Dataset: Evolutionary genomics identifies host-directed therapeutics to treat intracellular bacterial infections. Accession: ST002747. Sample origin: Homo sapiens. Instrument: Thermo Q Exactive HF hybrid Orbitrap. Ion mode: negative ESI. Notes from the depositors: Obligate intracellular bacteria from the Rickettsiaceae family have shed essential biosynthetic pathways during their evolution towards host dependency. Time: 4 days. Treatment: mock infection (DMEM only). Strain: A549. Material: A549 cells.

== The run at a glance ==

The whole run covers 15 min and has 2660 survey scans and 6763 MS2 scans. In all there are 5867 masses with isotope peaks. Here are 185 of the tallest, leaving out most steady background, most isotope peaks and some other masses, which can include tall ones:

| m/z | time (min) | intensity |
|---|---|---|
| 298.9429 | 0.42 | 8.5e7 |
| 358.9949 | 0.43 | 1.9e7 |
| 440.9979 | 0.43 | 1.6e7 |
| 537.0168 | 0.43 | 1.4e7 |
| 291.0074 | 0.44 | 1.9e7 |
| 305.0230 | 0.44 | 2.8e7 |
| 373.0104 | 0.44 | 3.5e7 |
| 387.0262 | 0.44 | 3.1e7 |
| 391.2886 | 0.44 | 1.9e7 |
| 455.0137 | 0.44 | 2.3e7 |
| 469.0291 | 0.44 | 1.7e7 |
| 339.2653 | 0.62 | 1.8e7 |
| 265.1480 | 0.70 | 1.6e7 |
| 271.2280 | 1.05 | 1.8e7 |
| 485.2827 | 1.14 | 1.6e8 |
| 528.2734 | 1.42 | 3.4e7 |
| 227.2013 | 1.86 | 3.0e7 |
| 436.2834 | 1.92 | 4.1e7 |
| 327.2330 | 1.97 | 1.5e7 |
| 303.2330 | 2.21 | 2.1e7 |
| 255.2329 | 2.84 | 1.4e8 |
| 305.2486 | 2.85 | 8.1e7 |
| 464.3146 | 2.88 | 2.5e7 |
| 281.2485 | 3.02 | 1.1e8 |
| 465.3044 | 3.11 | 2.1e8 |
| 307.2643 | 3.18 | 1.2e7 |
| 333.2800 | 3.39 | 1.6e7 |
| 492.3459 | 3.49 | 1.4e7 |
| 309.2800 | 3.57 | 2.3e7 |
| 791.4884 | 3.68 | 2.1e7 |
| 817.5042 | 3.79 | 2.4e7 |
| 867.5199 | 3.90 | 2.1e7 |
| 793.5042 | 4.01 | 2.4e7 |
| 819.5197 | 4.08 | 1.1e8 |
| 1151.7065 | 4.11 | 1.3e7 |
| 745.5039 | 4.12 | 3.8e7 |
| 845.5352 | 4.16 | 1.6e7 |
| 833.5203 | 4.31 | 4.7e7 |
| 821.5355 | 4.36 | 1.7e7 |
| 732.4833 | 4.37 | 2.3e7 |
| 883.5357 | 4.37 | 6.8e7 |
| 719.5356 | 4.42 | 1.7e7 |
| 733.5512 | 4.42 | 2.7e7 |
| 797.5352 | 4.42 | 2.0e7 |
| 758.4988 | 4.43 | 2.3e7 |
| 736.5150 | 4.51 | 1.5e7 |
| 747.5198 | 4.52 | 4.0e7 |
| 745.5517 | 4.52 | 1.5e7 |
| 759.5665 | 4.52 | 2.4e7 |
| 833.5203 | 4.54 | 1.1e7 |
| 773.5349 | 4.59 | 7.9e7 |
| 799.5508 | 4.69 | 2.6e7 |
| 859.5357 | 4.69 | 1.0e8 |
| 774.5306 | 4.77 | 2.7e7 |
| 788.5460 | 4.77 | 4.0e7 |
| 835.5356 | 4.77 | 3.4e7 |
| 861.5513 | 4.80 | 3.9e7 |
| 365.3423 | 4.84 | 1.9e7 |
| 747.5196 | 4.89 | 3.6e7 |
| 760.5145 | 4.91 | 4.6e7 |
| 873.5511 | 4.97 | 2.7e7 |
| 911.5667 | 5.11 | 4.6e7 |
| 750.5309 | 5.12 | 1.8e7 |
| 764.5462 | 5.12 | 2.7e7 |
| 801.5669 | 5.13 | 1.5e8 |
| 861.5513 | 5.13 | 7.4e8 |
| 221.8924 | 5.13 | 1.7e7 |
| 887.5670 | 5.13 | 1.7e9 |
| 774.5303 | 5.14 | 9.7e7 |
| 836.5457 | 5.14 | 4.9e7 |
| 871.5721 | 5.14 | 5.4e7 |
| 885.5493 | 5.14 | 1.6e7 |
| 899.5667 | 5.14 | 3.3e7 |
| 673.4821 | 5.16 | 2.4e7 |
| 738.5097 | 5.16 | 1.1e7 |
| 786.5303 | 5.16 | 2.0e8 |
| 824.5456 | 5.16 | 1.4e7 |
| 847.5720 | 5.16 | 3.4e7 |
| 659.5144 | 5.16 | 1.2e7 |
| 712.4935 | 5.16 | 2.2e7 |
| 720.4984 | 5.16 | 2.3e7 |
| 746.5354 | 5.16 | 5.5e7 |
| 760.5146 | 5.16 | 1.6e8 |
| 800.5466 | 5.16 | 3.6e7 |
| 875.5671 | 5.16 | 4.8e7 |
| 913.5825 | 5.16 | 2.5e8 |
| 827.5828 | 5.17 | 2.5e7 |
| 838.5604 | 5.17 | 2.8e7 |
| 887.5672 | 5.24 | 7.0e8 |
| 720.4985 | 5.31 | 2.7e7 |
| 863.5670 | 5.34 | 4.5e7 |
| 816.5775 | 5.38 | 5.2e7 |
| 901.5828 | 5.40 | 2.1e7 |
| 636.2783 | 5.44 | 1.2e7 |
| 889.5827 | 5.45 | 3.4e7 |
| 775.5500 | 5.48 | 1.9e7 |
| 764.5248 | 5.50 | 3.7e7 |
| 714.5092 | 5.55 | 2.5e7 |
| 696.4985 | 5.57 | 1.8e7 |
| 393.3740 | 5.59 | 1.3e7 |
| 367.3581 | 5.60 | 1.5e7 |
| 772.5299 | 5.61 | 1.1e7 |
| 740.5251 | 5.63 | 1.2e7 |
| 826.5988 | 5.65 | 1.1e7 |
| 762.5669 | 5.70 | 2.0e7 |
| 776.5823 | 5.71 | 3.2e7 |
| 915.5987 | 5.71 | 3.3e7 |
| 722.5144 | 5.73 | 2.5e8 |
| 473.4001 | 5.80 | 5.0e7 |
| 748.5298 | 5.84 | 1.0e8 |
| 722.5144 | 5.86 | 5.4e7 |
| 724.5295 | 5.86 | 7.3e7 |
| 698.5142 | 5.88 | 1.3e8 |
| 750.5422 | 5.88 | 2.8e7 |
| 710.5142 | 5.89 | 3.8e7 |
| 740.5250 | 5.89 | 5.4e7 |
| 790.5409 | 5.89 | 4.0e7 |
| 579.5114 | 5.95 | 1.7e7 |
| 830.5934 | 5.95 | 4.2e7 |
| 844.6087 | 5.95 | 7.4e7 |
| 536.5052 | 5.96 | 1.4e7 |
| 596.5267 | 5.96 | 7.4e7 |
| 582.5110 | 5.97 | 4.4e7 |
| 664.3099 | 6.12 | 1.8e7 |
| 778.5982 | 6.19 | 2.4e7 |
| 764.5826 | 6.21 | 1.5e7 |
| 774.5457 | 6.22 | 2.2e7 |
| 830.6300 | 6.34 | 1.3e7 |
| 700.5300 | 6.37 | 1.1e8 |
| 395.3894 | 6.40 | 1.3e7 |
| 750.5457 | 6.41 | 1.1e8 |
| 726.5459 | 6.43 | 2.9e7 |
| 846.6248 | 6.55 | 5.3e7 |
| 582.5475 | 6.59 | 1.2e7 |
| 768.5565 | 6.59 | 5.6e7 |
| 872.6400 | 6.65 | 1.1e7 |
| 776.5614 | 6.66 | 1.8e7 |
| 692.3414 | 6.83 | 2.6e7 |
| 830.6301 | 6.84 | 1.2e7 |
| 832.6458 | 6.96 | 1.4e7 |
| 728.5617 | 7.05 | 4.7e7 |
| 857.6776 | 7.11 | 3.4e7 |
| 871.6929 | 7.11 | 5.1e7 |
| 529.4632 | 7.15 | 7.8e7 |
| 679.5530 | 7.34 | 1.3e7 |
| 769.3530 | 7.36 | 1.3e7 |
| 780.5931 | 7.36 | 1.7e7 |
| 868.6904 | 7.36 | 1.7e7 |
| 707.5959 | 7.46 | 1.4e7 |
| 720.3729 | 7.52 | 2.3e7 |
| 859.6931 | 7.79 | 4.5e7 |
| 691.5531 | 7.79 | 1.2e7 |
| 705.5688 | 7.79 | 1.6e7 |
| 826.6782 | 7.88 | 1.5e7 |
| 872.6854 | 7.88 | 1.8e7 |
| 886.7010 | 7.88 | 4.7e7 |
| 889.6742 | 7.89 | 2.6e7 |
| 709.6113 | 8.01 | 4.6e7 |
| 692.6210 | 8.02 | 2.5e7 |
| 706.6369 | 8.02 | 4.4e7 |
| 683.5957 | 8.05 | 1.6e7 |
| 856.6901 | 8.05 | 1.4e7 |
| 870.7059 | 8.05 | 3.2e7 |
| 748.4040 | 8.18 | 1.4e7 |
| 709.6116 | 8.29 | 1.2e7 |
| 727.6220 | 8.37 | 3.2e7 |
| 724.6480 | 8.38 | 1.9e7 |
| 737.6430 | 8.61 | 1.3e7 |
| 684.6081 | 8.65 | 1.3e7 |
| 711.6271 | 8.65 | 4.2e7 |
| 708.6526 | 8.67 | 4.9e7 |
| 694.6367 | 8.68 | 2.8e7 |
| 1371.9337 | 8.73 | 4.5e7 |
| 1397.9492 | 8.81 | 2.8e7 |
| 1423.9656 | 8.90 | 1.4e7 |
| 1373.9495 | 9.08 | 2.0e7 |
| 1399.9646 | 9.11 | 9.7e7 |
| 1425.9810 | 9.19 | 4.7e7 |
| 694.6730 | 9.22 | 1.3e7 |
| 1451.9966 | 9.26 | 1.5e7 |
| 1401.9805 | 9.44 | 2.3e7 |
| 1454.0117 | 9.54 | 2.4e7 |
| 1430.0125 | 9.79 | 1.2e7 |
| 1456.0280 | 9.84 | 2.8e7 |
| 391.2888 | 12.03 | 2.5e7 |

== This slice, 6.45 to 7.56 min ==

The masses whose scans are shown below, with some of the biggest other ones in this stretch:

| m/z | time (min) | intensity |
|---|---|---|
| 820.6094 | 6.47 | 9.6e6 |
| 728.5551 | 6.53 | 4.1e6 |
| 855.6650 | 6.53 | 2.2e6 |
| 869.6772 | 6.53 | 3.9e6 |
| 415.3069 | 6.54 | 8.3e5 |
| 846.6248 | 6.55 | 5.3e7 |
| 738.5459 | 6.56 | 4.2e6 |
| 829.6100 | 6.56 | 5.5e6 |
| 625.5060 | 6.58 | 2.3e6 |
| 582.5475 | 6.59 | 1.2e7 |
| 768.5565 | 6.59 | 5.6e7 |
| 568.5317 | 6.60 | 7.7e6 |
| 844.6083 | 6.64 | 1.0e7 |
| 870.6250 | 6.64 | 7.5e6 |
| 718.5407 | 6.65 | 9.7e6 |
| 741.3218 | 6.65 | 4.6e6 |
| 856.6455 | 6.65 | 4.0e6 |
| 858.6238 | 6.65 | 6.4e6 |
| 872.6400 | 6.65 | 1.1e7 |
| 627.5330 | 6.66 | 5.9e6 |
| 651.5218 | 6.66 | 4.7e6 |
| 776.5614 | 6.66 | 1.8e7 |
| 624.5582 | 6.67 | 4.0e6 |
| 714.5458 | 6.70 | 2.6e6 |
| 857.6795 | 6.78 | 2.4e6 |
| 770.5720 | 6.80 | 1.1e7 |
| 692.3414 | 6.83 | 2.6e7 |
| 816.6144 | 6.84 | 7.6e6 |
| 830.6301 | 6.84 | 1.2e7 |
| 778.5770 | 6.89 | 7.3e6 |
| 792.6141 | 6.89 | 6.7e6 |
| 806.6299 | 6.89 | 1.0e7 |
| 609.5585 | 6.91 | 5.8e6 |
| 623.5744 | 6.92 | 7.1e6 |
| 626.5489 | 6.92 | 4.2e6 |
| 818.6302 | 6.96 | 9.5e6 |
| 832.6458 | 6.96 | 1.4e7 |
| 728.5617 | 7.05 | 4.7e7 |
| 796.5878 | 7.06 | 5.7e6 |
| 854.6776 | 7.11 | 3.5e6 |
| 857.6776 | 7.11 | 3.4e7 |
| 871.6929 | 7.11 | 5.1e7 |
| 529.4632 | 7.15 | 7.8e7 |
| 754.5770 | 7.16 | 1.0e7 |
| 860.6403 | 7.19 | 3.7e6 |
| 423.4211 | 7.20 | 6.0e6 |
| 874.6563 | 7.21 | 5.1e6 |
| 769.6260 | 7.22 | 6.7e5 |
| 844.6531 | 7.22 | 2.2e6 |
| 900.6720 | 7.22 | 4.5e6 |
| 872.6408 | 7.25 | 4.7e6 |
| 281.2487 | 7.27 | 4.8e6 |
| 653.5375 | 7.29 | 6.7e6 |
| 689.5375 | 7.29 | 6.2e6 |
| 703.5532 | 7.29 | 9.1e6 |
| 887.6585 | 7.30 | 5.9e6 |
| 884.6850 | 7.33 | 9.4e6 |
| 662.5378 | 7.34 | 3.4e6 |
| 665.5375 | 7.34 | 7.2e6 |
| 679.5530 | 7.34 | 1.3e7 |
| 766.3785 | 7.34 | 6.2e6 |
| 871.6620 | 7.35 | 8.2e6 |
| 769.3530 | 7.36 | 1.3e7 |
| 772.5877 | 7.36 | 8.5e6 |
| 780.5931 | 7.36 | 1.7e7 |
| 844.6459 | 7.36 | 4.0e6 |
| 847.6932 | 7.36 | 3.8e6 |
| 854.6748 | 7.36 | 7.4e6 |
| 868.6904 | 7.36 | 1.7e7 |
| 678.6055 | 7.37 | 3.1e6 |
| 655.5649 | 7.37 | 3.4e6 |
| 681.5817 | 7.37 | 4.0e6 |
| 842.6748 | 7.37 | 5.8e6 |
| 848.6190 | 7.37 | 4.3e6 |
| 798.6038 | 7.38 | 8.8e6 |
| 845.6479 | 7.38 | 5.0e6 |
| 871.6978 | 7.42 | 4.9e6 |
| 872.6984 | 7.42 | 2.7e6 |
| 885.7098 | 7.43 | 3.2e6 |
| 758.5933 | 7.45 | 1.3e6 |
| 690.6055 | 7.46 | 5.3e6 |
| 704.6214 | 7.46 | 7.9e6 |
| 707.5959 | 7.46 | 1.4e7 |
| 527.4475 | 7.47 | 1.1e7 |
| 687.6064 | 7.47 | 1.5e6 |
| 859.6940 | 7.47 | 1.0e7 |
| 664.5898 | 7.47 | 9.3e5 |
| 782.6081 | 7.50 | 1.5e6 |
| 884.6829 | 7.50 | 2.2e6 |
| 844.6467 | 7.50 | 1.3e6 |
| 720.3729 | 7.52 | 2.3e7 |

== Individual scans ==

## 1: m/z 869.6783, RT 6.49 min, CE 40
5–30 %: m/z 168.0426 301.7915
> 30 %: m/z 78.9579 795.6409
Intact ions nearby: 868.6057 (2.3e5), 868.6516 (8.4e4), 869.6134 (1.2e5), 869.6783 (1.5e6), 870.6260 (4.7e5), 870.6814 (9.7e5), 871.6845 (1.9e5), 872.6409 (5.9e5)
Composition C49H94N2O8P-; not identified further.

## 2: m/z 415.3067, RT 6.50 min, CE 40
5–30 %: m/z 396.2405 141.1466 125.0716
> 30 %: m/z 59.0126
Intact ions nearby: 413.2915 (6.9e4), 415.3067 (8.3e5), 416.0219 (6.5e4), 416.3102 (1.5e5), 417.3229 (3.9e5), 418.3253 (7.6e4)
Best ion formula, uncertain: C23H43O6-. This scan alone may not settle the call.

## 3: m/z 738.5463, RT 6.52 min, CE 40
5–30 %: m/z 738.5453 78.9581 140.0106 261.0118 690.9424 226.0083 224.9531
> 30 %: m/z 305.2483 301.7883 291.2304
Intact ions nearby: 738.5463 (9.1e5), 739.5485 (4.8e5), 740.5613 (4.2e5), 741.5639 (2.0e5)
Ion C42H77NO7P-, likely [M-H]- of C42H78NO7P; structure open. Likely class: Glycerophospholipids. This scan alone may not settle the call.
Annotated peaks: m/z 78.9581 O3P-; m/z 305.2483 C20H33O2-; m/z 738.5453 precursor

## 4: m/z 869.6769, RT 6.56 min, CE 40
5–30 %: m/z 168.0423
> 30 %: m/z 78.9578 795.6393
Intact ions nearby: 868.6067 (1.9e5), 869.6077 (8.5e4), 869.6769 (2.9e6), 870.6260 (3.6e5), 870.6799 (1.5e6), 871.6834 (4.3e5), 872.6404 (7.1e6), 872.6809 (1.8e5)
Composition C49H94N2O8P-; not identified further.

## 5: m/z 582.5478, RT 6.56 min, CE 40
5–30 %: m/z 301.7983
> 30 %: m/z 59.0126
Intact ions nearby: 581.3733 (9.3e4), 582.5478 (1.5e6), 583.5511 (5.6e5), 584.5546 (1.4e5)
Composition C36H72NO4-; not identified further.

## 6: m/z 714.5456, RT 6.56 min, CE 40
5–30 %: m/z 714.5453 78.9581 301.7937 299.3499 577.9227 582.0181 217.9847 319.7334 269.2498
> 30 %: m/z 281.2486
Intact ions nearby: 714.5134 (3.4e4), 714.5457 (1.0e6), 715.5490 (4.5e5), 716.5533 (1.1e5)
Ion C40H77NO7P-, likely [M-H]- of C40H78NO7P; structure open. This scan alone may not settle the call.
Annotated peaks: m/z 78.9581 O3P-; m/z 281.2486 C18H33O2-; m/z 714.5453 precursor

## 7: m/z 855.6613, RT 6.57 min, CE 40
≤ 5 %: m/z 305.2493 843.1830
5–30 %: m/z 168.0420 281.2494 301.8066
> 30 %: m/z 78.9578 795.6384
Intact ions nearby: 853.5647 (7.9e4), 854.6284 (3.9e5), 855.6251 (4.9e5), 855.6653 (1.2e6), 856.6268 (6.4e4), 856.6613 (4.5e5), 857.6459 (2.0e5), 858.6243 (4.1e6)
Level 3: SM 42:3;O2 | C47H91N2O6P | [M+HCOO]-. Sum composition; the individual chains are not resolved.
Annotated peaks: m/z 168.0420 C4H11NO4P-; m/z 305.2493 C20H33O2-; m/z 795.6384 C46H88N2O6P- (loss of C2H4O2)

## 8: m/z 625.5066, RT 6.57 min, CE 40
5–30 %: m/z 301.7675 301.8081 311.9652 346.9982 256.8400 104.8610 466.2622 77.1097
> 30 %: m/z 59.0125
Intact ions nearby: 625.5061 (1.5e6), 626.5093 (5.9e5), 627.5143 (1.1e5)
Best ion formula, uncertain: C37H69O7-. This scan alone may not settle the call.

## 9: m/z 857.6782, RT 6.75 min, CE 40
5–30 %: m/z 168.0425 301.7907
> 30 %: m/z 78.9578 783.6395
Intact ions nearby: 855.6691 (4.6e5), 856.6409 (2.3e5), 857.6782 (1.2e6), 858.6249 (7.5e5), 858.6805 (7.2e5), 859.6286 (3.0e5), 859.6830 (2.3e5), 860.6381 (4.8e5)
Composition C48H94N2O8P-; not identified further.

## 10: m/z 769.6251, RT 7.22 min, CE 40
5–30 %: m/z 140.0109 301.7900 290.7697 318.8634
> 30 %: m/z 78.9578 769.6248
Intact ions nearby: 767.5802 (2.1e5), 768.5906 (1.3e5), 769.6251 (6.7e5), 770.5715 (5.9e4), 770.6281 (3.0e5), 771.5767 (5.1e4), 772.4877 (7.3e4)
Best ion formula, uncertain: C44H86N2O6P-.

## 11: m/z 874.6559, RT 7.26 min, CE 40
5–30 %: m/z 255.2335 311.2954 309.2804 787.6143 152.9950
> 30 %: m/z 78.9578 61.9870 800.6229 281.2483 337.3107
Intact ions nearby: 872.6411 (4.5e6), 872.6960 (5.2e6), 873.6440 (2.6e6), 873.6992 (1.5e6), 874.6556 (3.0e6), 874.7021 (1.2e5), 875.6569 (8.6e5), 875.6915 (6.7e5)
Composition C48H93NO10P-; not identified further.

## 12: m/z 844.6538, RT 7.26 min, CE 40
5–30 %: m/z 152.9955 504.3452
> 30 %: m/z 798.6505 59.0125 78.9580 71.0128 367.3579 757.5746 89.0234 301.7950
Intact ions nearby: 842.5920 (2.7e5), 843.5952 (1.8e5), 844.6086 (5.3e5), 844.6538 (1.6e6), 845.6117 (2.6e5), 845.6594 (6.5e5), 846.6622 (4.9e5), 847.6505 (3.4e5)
Best ion formula, uncertain: C47H90NO11-. Another ion of the same compound would help confirm this.

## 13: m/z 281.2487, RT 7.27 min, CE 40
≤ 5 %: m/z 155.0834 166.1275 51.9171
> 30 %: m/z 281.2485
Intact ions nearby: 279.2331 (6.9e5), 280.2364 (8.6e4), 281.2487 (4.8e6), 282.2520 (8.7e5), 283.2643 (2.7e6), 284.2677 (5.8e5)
Best ion formula, uncertain: C18H33O2-. Possibly formed in the source.

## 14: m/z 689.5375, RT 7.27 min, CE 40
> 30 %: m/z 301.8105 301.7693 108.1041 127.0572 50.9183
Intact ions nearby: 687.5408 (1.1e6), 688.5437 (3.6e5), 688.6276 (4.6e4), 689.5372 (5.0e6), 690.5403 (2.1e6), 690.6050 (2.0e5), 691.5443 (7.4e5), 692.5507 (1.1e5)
Best ion formula, uncertain: C42H73O7-. Some main peaks are unassigned, so the spectrum may be mixed.

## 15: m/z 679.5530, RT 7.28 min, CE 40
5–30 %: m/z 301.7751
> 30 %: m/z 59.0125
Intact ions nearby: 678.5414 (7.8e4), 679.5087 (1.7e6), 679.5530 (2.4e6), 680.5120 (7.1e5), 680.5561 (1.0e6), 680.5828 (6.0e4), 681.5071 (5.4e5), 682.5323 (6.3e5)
Best ion formula, uncertain: C41H75O7-.

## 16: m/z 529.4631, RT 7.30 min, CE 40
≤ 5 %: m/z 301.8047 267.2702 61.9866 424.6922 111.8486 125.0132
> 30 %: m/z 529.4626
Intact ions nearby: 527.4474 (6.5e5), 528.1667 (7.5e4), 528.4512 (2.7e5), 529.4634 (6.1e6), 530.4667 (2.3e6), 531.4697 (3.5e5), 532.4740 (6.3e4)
Best ion formula, uncertain: C35H61O3-.

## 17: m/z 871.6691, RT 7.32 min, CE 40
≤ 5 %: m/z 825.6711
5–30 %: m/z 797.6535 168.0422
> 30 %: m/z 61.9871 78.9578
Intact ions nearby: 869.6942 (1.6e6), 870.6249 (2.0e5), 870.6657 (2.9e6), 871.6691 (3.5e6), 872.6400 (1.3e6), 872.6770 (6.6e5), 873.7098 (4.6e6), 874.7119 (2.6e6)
Best ion formula, uncertain: C49H92NO11-. What was isolated is the M+1 isotope of that ion.

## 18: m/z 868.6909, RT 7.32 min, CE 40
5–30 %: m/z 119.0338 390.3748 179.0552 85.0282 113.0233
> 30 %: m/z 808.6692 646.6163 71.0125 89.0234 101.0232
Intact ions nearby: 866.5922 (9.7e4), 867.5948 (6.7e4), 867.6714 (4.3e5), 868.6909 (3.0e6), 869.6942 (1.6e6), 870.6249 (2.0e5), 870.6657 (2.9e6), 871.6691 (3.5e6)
Composition C50H94NO10-; not identified further.

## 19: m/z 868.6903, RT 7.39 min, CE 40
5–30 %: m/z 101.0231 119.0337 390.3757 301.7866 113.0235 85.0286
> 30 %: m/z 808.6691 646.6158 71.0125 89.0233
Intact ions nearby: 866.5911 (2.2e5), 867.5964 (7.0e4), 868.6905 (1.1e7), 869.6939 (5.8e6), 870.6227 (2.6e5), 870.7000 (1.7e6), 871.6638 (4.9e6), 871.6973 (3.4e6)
Composition C50H94NO10-; not identified further.

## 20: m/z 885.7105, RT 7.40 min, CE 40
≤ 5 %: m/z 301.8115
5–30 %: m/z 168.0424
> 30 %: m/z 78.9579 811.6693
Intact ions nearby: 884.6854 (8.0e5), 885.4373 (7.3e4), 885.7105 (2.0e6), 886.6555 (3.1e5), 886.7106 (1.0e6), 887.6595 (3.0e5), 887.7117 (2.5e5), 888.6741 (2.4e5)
Composition C50H98N2O8P-; not identified further.

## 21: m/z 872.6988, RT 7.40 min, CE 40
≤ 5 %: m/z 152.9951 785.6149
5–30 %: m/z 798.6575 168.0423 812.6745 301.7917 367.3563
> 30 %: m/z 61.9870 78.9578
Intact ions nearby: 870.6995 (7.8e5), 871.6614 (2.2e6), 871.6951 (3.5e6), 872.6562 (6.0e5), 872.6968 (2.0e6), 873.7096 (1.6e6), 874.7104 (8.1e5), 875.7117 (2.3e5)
Best ion formula, uncertain: C49H96N2O8P-. What was isolated is the M+1 isotope of that ion.

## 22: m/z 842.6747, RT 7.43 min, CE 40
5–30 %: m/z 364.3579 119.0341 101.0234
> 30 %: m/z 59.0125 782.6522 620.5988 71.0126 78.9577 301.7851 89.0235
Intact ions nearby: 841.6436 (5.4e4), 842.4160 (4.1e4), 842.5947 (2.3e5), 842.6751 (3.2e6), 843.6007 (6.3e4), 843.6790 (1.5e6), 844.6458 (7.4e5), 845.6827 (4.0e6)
Composition C48H92NO10-; not identified further.
Annotated peaks: m/z 89.0235 C3H5O3-; m/z 101.0234 C4H5O3-; m/z 119.0341 C4H7O4-; m/z 364.3579 C24H46NO-; m/z 620.5988 C40H78NO3-; m/z 782.6522 C46H88NO8- (loss of C2H4O2)

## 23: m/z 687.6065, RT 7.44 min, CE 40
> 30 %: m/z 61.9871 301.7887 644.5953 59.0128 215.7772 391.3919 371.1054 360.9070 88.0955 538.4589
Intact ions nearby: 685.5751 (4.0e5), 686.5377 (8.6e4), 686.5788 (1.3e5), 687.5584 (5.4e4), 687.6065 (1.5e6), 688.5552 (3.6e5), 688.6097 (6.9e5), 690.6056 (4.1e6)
Reads as inorganic or metal-containing ion. This scan alone may not settle the call.

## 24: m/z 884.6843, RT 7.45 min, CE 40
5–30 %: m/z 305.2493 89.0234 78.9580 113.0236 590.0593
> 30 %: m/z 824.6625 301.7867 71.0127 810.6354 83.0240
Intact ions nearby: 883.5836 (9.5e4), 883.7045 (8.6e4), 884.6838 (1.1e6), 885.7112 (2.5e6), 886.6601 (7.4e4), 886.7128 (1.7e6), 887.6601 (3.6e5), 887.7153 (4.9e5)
Probably HexCer 42:2;O3, C48H91NO9, as [M+CH3COO]-.

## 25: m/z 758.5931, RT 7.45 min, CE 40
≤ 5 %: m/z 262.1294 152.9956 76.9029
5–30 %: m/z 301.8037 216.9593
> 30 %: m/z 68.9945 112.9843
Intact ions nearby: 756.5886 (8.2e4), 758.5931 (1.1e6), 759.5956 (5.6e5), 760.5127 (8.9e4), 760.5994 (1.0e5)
Best ion formula, uncertain: C44H81NNaO7-. Another ion of the same compound would help confirm this.

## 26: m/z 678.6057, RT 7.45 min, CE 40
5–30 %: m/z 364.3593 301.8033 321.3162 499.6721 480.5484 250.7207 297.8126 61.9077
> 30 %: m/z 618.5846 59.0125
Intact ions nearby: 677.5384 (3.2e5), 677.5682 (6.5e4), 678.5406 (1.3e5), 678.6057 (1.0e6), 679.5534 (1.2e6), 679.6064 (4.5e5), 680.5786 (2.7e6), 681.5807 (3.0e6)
Best ion formula, uncertain: C42H80NO5-. This scan alone may not settle the call.

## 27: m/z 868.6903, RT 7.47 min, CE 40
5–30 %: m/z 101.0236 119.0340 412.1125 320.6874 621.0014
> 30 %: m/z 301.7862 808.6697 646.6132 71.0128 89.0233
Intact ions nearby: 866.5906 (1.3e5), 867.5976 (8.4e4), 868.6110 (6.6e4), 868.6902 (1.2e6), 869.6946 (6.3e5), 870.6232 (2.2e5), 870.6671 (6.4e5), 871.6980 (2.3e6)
Composition C50H94NO10-; not identified further.

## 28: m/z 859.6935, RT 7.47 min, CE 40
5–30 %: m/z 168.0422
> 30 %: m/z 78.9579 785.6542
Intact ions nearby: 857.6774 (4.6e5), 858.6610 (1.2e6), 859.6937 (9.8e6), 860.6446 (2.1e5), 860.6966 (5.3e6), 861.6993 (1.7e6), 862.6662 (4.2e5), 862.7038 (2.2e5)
Composition C48H96N2O8P-; not identified further.

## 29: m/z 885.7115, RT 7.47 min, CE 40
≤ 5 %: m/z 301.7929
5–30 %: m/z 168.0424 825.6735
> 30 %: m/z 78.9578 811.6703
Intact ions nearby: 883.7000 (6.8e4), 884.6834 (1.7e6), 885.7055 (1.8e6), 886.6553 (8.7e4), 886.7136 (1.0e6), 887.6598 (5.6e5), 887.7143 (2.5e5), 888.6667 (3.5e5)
Composition C50H98N2O8P-; not identified further.

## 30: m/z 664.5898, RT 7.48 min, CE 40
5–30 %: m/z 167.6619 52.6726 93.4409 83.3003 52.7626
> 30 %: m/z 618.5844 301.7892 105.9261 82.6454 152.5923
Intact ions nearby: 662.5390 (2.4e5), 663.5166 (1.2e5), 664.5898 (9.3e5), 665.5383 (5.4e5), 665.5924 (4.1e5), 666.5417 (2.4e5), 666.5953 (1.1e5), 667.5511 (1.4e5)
Composition C41H78NO5-; not identified further. Some main peaks are unassigned, so the spectrum may be mixed.

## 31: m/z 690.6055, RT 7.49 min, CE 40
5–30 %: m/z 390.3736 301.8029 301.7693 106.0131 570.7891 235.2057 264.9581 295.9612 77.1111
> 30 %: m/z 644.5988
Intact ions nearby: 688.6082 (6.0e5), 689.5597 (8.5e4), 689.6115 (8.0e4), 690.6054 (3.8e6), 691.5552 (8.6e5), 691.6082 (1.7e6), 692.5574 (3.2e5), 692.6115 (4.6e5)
Composition C43H80NO5-; not identified further. This scan alone may not settle the call.
Annotated peaks: m/z 235.2057 C16H27O-; m/z 390.3736 C26H48NO-; m/z 644.5988 C42H78NO3- (loss of CH2O2)

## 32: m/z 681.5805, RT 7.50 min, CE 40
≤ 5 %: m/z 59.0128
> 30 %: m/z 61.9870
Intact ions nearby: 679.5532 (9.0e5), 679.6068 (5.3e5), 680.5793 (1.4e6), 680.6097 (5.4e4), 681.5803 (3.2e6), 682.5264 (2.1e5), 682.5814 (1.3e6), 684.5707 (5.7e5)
Reads as inorganic or metal-containing ion.

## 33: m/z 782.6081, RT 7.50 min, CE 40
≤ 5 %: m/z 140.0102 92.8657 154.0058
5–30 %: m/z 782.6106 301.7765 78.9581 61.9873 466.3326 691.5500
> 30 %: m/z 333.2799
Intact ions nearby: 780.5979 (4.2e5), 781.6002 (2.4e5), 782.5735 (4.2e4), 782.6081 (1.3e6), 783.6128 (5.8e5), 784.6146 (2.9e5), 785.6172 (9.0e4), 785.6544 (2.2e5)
Composition C45H85NO7P-; not identified further. This scan alone may not settle the call.
Annotated peaks: m/z 78.9581 O3P-; m/z 333.2799 C22H37O2-; m/z 782.6106 precursor

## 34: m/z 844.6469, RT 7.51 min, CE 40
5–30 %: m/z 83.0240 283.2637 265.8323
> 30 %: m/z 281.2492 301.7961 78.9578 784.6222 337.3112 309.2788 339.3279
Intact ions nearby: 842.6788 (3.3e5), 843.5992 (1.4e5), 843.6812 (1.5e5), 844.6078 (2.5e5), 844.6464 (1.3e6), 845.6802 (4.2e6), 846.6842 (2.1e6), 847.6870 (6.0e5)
Best ion formula, uncertain: C47H91NO9P-.
Annotated peaks: m/z 281.2492 C18H33O2-; m/z 283.2637 C18H35O2-; m/z 309.2788 C20H37O2-; m/z 337.3112 C22H41O2-; m/z 784.6222 C45H87NO7P- (loss of C2H4O2)

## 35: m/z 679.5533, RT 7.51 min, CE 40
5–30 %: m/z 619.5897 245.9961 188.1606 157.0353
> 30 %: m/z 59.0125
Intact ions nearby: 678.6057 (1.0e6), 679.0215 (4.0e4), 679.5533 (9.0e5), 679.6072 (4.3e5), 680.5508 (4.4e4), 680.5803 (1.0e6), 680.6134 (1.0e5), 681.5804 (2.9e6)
Best ion formula, uncertain: C41H75O7-.

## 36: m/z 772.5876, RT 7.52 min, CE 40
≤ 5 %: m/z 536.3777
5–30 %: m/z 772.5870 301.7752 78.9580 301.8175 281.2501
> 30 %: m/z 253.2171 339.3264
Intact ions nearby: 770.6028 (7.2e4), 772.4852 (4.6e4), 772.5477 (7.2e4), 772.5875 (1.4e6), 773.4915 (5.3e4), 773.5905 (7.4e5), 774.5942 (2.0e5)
Lipid PE 38:1 (C43H84NO8P, [M-H]-); chains and positions are not fixed. This scan alone may not settle the call.
Annotated peaks: m/z 78.9580 O3P-; m/z 253.2171 C16H29O2-; m/z 339.3264 C22H43O2-; m/z 772.5870 precursor

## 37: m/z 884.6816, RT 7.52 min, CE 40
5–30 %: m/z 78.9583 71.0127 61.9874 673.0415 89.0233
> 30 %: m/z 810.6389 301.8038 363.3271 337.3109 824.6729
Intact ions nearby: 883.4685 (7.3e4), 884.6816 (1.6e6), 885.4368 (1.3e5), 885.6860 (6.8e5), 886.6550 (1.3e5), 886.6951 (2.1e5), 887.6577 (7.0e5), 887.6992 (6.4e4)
Best ion formula, uncertain: C50H94NO11-. This scan alone may not settle the call.

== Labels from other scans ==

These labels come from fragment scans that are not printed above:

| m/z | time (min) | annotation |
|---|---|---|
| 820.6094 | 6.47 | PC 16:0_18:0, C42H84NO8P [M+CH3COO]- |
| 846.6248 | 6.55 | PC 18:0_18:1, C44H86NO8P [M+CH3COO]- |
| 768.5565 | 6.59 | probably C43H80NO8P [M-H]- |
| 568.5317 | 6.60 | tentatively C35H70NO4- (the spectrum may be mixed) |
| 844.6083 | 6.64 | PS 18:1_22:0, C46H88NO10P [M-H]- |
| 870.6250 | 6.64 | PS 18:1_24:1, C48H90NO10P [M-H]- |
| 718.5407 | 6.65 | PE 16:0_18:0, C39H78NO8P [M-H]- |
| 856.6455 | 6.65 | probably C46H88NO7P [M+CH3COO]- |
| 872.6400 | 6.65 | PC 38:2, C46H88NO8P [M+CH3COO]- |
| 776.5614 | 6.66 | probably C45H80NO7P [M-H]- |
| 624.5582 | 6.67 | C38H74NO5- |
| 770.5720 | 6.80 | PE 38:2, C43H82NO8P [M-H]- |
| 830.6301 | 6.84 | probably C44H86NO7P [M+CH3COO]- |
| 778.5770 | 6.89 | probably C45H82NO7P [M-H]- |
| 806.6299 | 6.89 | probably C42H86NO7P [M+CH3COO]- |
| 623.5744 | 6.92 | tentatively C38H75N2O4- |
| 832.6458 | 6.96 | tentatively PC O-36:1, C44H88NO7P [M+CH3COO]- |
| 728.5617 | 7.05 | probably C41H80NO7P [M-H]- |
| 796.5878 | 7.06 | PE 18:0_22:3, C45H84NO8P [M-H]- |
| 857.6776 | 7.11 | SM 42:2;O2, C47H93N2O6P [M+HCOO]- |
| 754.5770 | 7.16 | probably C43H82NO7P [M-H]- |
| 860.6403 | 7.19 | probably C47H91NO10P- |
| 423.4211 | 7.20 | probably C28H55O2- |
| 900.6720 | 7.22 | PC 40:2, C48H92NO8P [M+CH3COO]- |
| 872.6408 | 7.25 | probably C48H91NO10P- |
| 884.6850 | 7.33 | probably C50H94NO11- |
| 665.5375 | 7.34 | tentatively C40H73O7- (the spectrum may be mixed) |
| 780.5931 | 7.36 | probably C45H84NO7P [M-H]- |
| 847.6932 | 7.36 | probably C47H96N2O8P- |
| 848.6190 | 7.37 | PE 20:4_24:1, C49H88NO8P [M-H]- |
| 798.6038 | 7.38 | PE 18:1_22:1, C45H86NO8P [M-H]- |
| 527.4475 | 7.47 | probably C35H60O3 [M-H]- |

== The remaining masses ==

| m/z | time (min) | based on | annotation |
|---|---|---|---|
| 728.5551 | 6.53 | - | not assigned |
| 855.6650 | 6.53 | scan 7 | SM 42:3;O2, C47H91N2O6P [M+HCOO]- |
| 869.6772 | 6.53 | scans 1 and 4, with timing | probably [M+CH3COO]- of the molecule that gives 855.6650 (SM 42:3;O2) |
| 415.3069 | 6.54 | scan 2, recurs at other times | tentatively C23H43O6- (perhaps background, or a peak's tail) |
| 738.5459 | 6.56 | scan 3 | probably C42H78NO7P [M-H]- |
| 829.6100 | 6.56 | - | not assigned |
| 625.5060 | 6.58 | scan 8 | tentatively C37H69O7- |
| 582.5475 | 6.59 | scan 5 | probably C36H72NO4- |
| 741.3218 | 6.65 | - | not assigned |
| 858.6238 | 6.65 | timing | probably [M+HCOO]- of the molecule that gives 872.6400 (PC 38:2) |
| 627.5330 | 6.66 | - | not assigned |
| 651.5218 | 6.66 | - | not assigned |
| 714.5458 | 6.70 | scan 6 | probably C40H78NO7P [M-H]- |
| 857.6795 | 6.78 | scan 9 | probably C48H94N2O8P- |
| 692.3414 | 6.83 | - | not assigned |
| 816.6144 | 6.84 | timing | probably [M+HCOO]- of the molecule that gives 830.6301 (C44H86NO7P) |
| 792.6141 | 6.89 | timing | probably [M+HCOO]- of the molecule that gives 806.6299 (C42H86NO7P) |
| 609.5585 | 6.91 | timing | probably [M+HCOO]- of the molecule that gives 623.5744 (tentatively C36H72N2O2) |
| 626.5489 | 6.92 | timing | probably [M+NO3]- of the molecule that gives 623.5744 (tentatively C36H72N2O2) |
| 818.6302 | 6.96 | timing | probably [M+HCOO]- of the molecule that gives 832.6458 (tentatively PC O-36:1) |
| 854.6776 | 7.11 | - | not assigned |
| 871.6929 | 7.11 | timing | probably [M+CH3COO]- of the molecule that gives 857.6776 (SM 42:2;O2) |
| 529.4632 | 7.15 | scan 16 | tentatively C35H61O3- |
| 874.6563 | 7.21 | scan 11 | probably C48H93NO10P- |
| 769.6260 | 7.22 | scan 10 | tentatively C44H86N2O6P- |
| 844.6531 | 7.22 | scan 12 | tentatively C47H90NO11- |
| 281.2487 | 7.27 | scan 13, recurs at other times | tentatively C18H33O2- (perhaps background, or a peak's tail) |
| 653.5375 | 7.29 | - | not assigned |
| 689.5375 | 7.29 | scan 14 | tentatively C42H73O7- (the spectrum may be mixed) |
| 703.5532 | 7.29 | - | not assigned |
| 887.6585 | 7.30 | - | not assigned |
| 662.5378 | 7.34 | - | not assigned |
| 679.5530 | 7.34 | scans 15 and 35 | tentatively C41H75O7- |
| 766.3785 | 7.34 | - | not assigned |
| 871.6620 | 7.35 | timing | probably [M+NO3]- of the molecule that gives 868.6904 (C48H91NO8) |
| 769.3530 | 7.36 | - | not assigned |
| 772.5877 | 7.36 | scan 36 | likely PE 38:1, C43H84NO8P [M-H]- |
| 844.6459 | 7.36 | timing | probably [M+Cl]- of the molecule that gives 868.6904 (C48H91NO8) |
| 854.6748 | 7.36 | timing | probably [M+HCOO]- of the molecule that gives 868.6904 (C48H91NO8) |
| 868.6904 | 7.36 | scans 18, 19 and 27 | probably C50H94NO10-, which with 854.6748, 844.6459 and 871.6620 fits [M+CH3COO]- of C48H91NO8 |
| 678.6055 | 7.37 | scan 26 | tentatively C42H80NO5- |
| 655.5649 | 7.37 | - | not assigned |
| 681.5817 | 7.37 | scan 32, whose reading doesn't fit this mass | not assigned |
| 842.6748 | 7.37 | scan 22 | C48H92NO10- |
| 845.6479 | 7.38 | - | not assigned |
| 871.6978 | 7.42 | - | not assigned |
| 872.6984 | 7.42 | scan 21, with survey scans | probably an isotope peak of 871.6978 |
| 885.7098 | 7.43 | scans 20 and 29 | probably C50H98N2O8P- |
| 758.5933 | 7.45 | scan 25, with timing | probably [M+HCOO+HCOONa]- of the molecule that gives 690.6055 (C42H79NO3) |
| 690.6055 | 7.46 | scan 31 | probably C43H80NO5-, which with 704.6214, 707.5959 and 758.5933 fits [M+HCOO]- of C42H79NO3 |
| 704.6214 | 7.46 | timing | probably [M+CH3COO]- of the molecule that gives 690.6055 (C42H79NO3) |
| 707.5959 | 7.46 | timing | probably [M+NO3]- of the molecule that gives 690.6055 (C42H79NO3) |
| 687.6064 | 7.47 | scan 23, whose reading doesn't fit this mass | not assigned |
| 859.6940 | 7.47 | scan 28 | probably C48H96N2O8P- |
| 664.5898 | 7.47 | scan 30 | probably C41H78NO5- (the spectrum may be mixed) |
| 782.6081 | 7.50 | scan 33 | probably C45H85NO7P- |
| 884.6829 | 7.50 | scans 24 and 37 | likely HexCer 42:2;O3, C48H91NO9 [M+CH3COO]- |
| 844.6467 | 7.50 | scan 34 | tentatively C47H91NO9P- |
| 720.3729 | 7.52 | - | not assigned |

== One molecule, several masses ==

- At 6.53 min, 2 masses probably come from one molecule, SM 42:3;O2 (C47H91N2O6P): 855.6650 [M+HCOO]- and 869.6772 [M+CH3COO]-.
- At 6.65 min, 2 masses probably come from one molecule, PC 38:2 (C46H88NO8P): 872.6400 [M+CH3COO]- and 858.6238 [M+HCOO]-.
- At 6.84 min, 2 masses probably come from one molecule, C44H86NO7P: 830.6301 [M+CH3COO]- and 816.6144 [M+HCOO]-.
- At 6.89 min, 2 masses probably come from one molecule, C42H86NO7P: 806.6299 [M+CH3COO]- and 792.6141 [M+HCOO]-.
- At 6.92 min, 3 masses probably come from one molecule, C36H72N2O2: 623.5744 [M+CH3COO]-, 609.5585 [M+HCOO]- and 626.5489 [M+NO3]-.
- At 6.96 min, 2 masses probably come from one molecule, tentatively PC O-36:1 (C44H88NO7P): 832.6458 [M+CH3COO]- and 818.6302 [M+HCOO]-.
- At 7.11 min, 2 masses probably come from one molecule, SM 42:2;O2 (C47H93N2O6P): 857.6776 [M+HCOO]- and 871.6929 [M+CH3COO]-.
- At 7.36 min, 4 masses probably come from one molecule, C48H91NO8: 868.6904 [M+CH3COO]-, 854.6748 [M+HCOO]-, 844.6459 [M+Cl]- and 871.6620 [M+NO3]-.
- At 7.46 min, 4 masses probably come from one molecule, C42H79NO3: 690.6055 [M+HCOO]-, 704.6214 [M+CH3COO]-, 707.5959 [M+NO3]- and 758.5933 [M+HCOO+HCOONa]-.